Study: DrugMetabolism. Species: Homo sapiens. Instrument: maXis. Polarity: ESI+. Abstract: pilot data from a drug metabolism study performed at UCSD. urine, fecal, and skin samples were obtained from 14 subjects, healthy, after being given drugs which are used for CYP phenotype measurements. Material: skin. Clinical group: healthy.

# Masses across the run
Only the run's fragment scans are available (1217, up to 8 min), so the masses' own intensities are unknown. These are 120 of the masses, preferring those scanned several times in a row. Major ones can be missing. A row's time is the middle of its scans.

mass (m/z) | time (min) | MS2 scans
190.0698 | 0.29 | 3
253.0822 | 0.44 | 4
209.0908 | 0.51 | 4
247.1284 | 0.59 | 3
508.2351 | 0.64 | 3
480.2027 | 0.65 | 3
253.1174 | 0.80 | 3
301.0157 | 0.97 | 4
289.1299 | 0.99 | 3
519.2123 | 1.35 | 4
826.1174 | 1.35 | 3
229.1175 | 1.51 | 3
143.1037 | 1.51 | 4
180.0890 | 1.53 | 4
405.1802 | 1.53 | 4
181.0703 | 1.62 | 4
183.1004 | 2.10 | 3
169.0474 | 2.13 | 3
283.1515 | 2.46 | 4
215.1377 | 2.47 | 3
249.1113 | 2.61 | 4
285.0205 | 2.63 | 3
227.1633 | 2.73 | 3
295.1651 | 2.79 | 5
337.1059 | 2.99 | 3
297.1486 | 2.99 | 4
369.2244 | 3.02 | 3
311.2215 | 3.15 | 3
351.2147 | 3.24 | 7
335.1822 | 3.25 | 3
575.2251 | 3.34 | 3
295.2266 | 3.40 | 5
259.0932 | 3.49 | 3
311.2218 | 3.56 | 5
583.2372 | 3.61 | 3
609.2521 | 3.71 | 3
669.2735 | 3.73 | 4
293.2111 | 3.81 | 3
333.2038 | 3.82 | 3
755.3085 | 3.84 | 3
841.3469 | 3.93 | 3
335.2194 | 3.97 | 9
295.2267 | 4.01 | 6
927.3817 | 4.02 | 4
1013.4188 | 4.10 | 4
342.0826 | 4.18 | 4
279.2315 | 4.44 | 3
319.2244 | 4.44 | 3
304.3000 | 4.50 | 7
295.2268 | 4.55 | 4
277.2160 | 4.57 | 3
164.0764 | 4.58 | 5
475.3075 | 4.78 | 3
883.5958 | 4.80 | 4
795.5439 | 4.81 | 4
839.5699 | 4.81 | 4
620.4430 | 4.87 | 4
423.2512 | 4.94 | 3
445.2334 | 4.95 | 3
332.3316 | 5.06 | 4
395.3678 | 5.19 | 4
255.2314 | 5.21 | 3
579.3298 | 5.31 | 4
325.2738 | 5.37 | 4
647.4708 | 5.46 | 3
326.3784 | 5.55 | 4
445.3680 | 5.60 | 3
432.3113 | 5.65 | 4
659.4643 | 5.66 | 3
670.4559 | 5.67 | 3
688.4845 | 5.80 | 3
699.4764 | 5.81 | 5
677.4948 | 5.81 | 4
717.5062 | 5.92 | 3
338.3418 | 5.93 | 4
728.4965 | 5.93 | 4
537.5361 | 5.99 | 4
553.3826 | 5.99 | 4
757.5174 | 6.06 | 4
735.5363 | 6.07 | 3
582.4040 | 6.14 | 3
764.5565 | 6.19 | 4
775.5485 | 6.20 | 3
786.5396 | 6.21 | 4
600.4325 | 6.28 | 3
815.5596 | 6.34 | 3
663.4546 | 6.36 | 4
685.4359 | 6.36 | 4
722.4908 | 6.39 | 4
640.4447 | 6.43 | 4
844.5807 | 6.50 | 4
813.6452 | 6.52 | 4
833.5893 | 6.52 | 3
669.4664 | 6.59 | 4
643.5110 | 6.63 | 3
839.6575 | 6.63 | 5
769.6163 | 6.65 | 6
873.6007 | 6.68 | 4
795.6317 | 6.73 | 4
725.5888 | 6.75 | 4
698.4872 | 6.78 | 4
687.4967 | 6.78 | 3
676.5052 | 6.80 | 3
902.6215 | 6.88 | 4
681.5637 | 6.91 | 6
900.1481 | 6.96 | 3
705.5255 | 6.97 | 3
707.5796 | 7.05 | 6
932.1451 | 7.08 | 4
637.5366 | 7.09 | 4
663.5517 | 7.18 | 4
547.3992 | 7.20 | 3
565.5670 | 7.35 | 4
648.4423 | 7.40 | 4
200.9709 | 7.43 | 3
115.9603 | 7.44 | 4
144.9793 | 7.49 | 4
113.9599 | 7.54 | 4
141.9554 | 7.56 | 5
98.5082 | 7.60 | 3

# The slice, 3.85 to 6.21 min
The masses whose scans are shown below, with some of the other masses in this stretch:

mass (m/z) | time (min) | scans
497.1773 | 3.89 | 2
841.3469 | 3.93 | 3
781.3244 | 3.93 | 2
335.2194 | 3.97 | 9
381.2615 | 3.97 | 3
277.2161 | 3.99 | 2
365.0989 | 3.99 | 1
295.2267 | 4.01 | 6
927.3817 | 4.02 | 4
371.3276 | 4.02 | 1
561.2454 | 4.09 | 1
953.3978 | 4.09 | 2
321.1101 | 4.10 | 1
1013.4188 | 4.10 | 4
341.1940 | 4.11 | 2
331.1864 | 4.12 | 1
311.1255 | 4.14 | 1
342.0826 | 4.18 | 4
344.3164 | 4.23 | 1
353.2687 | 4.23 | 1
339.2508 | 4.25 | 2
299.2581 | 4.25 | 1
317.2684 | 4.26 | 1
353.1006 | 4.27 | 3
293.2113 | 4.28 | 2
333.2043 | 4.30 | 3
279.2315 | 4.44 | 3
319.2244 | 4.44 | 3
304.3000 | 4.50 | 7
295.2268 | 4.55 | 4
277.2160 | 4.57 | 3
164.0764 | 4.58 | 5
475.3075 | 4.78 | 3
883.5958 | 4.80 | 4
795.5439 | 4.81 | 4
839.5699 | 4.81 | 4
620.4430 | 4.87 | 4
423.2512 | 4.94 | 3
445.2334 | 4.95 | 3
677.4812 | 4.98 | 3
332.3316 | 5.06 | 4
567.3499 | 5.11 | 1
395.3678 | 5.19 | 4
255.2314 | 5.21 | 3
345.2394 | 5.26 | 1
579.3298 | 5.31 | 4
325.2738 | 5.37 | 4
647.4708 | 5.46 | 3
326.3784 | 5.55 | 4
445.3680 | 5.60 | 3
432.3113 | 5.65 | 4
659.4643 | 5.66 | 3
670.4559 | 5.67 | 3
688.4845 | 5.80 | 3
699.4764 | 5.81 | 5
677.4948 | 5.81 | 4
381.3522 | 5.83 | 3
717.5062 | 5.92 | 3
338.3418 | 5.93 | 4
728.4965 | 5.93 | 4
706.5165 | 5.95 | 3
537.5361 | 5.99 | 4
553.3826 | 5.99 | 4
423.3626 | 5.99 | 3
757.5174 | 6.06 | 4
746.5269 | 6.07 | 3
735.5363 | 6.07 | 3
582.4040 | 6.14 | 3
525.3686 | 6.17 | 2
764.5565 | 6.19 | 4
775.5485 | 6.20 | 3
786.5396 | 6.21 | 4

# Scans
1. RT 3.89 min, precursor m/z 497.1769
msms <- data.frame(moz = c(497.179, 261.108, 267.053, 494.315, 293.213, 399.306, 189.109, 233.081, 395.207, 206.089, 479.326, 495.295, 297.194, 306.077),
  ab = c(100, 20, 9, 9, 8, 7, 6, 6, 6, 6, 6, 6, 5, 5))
Tentative composition C25H30NaO9+. This scan alone may not settle the call.

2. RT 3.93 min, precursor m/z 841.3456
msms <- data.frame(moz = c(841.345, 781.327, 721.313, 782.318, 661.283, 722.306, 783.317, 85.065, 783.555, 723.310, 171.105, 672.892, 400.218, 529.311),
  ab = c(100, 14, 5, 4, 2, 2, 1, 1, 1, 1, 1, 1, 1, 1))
Neutral losses: C2H4O2 to 781.327, C6H12O6 to 661.283.

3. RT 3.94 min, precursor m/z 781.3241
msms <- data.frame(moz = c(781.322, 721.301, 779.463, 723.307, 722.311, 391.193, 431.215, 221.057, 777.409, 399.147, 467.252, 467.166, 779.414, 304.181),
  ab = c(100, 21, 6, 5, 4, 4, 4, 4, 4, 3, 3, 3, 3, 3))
Tentative composition C36H54NaO17+. Estimated probability 0.68.
Peak formulas, by exact mass:
721.301 = C34H50NaO15+ (loss of C2H4O2)
781.322 = precursor

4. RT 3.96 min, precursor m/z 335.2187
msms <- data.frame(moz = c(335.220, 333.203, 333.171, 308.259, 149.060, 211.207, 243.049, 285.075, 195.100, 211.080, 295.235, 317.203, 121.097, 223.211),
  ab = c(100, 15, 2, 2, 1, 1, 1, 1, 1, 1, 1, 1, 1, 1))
Tentative composition C18H32NaO4+. This scan alone may not settle the call.

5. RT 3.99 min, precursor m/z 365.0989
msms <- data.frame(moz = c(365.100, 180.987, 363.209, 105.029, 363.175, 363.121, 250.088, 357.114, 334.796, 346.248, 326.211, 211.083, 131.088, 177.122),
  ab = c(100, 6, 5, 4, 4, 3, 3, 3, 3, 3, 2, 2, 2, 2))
Tentative composition C19H18NaO6+.

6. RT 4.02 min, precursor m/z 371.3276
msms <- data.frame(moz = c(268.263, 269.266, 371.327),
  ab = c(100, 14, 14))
Tentative composition C21H43N2O3+. Estimated probability 0.77.
Peak formulas, by exact mass:
268.263 = C17H34NO+
371.327 = precursor

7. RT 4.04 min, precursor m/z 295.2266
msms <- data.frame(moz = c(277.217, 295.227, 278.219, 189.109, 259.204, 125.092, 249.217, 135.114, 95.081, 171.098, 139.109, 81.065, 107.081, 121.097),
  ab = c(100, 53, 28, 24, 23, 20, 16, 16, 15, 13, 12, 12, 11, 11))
The ion is C18H31O3+. This scan alone may not settle the call.

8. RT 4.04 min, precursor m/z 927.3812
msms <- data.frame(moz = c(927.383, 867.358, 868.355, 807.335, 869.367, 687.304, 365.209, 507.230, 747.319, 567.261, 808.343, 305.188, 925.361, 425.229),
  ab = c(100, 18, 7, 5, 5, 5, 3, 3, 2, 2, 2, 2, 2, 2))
Neutral losses: C2H4O2 to 867.358, C6H12O6 to 747.319.

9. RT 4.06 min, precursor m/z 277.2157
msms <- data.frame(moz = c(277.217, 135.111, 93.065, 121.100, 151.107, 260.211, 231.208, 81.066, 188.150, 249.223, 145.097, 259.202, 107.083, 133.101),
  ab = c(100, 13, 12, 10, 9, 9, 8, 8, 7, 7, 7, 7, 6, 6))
The ion is C18H29O2+.

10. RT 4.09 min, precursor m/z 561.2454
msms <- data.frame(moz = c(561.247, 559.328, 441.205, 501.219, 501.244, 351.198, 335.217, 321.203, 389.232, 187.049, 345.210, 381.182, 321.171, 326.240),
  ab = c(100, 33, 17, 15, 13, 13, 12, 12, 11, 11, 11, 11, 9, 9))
Neutral losses: C2H4O2 to 501.219, C6H12O6 to 381.182.

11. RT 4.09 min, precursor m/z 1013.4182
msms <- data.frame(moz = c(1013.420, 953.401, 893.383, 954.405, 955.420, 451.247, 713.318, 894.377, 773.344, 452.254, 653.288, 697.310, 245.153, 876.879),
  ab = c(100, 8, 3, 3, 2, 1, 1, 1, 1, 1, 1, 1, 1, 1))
Tentative composition C46H70NaO23+. This scan alone may not settle the call. Estimated probability 0.72.

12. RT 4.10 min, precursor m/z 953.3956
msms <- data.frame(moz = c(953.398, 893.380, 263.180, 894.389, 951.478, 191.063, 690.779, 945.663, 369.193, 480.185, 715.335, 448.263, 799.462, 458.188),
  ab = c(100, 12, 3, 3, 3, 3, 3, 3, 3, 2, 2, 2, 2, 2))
Tentative composition C44H66NaO21+. This scan alone may not settle the call. Estimated probability 0.77.
Peak formulas, by exact mass:
263.180 = C20H23+
369.193 = C19H29O7+
953.398 = precursor

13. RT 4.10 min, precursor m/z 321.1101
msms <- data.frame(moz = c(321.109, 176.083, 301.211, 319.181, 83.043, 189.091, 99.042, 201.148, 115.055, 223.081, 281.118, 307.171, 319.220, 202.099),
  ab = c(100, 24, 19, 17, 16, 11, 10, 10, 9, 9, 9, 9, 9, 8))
Unassigned.

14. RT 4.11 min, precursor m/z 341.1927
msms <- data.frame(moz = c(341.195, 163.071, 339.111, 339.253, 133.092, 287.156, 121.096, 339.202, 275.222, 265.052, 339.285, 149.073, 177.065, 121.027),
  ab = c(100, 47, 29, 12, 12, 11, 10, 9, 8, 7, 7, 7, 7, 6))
Tentative composition C16H30NaO6+. The call may need more than this one scan.

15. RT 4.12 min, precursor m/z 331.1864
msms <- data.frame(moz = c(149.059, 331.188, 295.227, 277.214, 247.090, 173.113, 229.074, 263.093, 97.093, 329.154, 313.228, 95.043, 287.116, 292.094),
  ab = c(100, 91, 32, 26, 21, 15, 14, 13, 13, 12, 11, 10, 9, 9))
Tentative composition C20H27O4+. This scan alone may not settle the call.

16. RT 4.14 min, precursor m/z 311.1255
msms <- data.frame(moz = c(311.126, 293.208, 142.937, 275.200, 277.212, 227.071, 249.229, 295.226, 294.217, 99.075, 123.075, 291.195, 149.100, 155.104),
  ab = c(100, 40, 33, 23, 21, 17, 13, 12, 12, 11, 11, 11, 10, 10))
Tentative composition C14H19N2O6+. The call may need more than this one scan. Much of the strong signal is not assigned to this ion.

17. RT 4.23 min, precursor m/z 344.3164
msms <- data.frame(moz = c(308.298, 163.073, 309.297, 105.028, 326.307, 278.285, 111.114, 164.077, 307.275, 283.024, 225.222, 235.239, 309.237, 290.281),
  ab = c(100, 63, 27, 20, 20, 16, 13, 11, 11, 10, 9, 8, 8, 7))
Tentative composition C20H42NO3+.

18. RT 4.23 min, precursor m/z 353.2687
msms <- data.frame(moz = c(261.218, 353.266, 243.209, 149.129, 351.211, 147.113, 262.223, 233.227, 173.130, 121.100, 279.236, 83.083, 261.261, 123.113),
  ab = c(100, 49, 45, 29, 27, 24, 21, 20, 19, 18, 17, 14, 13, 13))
Tentative composition C21H37O4+. Estimated probability 0.90.
Peak formulas, by exact mass:
121.100 = C9H13+
173.130 = C13H17+
233.227 = C17H29+
243.209 = C18H27+
261.218 = C18H29O+ (loss of C3H8O3)

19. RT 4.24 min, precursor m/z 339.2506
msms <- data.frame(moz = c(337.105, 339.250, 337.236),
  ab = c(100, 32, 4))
Tentative composition C18H36NaO4+. Much of the strong signal is not assigned to this ion.

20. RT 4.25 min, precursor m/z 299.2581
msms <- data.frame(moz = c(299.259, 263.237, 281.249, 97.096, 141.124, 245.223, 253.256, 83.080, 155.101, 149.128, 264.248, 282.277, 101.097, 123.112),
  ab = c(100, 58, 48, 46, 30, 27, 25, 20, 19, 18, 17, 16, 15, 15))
The ion is C18H35O3+.

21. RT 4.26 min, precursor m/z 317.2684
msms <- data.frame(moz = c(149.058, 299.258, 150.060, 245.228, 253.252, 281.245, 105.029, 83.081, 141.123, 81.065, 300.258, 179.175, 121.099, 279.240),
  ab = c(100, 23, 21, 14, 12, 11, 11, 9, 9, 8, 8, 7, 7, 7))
Tentative composition C18H37O4+. This scan alone may not settle the call. Much of the strong signal is not assigned to this ion.

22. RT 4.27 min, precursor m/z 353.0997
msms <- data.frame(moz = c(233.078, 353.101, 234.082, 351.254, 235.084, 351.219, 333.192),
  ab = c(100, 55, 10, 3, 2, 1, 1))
Ion C18H18NaO6+, likely [M+Na]+ of C18H18O6; structure open. Estimated probability 0.90.
Ranked candidates for C18H18O6 [M+Na]+:
O=C(OCCOCCOC(=O)c1ccccc1O)c1ccccc1 (in silico), p=0.22
not listed, p=0.78

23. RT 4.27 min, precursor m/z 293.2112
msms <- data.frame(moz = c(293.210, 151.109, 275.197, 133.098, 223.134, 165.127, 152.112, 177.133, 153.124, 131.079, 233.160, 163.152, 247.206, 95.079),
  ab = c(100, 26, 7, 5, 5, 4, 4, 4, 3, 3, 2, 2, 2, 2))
Tentative composition C18H29O3+. Estimated probability 0.84.
Ranked candidates for C18H28O3 [M+H]+:
Mueggelone, CCC=CCC1OC1C=CC1CCCCCCCC(=O)O1, p=0.08
C=C(C)C1OOC2(OC1C(C)C)C1CC3CC(C1)CC2C3, p=0.03
not listed, p=0.89
Peak formulas, by exact mass:
151.109 = C10H15O+
165.127 = C11H17O+
247.206 = C17H27O+ (loss of CH2O2)
275.197 = C18H27O2+ (loss of H2O)

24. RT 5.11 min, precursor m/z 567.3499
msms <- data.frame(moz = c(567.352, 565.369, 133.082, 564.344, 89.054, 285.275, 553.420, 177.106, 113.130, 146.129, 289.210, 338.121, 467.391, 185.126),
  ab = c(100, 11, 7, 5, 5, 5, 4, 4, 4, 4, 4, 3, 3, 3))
By mass alone: 146.129 C6H16N3O+, 113.130 C8H17+.

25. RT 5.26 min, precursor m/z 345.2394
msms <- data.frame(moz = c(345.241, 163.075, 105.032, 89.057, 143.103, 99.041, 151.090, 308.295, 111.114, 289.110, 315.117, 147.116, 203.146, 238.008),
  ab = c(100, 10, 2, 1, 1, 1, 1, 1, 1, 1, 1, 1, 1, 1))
Ion C20H34NaO3+, likely [M+Na]+ of C20H34O3; structure open. This ion alone may not settle the call. Estimated probability 0.72.
Peak formulas, by exact mass:
99.041 = C3H8NaO2+
105.032 = C7H5O+
147.116 = C11H15+
163.075 = C10H11O2+
345.241 = precursor

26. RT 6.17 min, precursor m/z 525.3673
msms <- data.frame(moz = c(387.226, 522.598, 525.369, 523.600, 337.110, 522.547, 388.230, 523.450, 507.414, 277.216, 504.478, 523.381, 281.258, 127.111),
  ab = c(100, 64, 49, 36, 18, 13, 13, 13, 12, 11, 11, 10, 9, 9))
Tentative composition C32H49N2O4+. Much of the strong signal is not assigned to this ion.

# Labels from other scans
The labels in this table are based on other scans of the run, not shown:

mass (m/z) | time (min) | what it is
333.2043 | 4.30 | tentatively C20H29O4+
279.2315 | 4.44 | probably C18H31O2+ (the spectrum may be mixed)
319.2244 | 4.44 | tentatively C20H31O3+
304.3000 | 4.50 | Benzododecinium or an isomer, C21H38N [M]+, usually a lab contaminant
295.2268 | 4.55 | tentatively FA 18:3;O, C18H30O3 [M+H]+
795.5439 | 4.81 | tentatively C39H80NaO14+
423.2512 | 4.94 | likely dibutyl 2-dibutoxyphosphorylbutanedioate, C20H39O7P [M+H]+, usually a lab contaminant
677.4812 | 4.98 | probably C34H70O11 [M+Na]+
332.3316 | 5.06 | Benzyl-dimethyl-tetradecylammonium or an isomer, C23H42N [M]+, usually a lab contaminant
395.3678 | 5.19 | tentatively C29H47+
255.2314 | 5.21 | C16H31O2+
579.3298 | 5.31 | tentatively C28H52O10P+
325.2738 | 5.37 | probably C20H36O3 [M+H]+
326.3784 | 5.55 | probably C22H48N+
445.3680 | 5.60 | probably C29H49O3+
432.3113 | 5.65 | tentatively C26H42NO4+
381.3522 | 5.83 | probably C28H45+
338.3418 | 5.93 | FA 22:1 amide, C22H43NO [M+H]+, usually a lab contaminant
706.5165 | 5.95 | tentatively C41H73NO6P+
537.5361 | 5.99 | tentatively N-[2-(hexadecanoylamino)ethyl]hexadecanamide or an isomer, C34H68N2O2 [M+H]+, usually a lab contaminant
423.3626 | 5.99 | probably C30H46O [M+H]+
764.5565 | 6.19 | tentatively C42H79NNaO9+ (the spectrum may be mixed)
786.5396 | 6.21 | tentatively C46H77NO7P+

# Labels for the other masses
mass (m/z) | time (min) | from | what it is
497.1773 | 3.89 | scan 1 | tentatively C25H30NaO9+
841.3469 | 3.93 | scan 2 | not assigned
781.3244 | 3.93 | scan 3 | tentatively C36H54NaO17+
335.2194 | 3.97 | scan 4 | tentatively C18H32NaO4+
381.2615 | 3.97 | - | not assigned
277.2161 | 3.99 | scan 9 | probably C18H29O2+
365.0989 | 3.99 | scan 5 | tentatively C19H18NaO6+
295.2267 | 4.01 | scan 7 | probably C18H31O3+
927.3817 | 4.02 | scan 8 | not assigned
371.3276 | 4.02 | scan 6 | tentatively C21H43N2O3+
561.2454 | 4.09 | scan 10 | not assigned
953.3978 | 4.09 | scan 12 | tentatively C44H66NaO21+
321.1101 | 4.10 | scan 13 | not assigned
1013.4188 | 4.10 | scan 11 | tentatively C46H70NaO23+
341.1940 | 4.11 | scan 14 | tentatively C16H30NaO6+
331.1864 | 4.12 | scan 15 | tentatively C20H27O4+
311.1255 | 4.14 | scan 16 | tentatively C14H19N2O6+ (the spectrum may be mixed)
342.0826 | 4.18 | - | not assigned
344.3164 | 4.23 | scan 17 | tentatively C20H42NO3+
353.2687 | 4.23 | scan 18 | tentatively C21H37O4+
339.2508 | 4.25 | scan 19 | tentatively C18H36NaO4+ (the spectrum may be mixed)
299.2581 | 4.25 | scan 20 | probably C18H35O3+
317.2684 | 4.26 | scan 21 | tentatively C18H37O4+ (the spectrum may be mixed)
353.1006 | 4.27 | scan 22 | probably C18H18O6 [M+Na]+
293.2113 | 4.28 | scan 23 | tentatively C18H29O3+
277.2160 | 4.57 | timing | probably [M+H-H2O]+ of the molecule that gives 295.2268 (tentatively FA 18:3;O)
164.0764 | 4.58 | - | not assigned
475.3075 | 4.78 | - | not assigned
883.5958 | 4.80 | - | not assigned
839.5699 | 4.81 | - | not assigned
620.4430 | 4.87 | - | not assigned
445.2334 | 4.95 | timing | probably [M+Na]+ of the molecule that gives 423.2512 (likely dibutyl 2-dibutoxyphosphorylbutanedioate), usually a lab contaminant
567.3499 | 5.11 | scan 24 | not assigned
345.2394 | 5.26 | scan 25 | probably C20H34O3 [M+Na]+
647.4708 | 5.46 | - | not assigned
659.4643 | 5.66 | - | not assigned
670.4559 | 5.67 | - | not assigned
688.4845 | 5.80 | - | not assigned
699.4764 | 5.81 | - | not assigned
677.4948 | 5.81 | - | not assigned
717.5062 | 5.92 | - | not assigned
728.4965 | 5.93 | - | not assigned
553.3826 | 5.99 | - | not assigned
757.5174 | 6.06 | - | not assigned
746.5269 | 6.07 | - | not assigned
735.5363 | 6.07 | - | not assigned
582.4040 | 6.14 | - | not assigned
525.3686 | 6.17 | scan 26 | tentatively C32H49N2O4+ (the spectrum may be mixed)
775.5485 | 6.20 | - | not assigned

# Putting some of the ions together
- At 4.55 min, 2 masses probably come from one molecule, tentatively FA 18:3;O (C18H30O3): 295.2268 [M+H]+ and 277.2160 [M+H-H2O]+.
- At 4.94 min, 2 masses probably come from one molecule, likely dibutyl 2-dibutoxyphosphorylbutanedioate (C20H39O7P), usually a lab contaminant: 423.2512 [M+H]+ and 445.2334 [M+Na]+.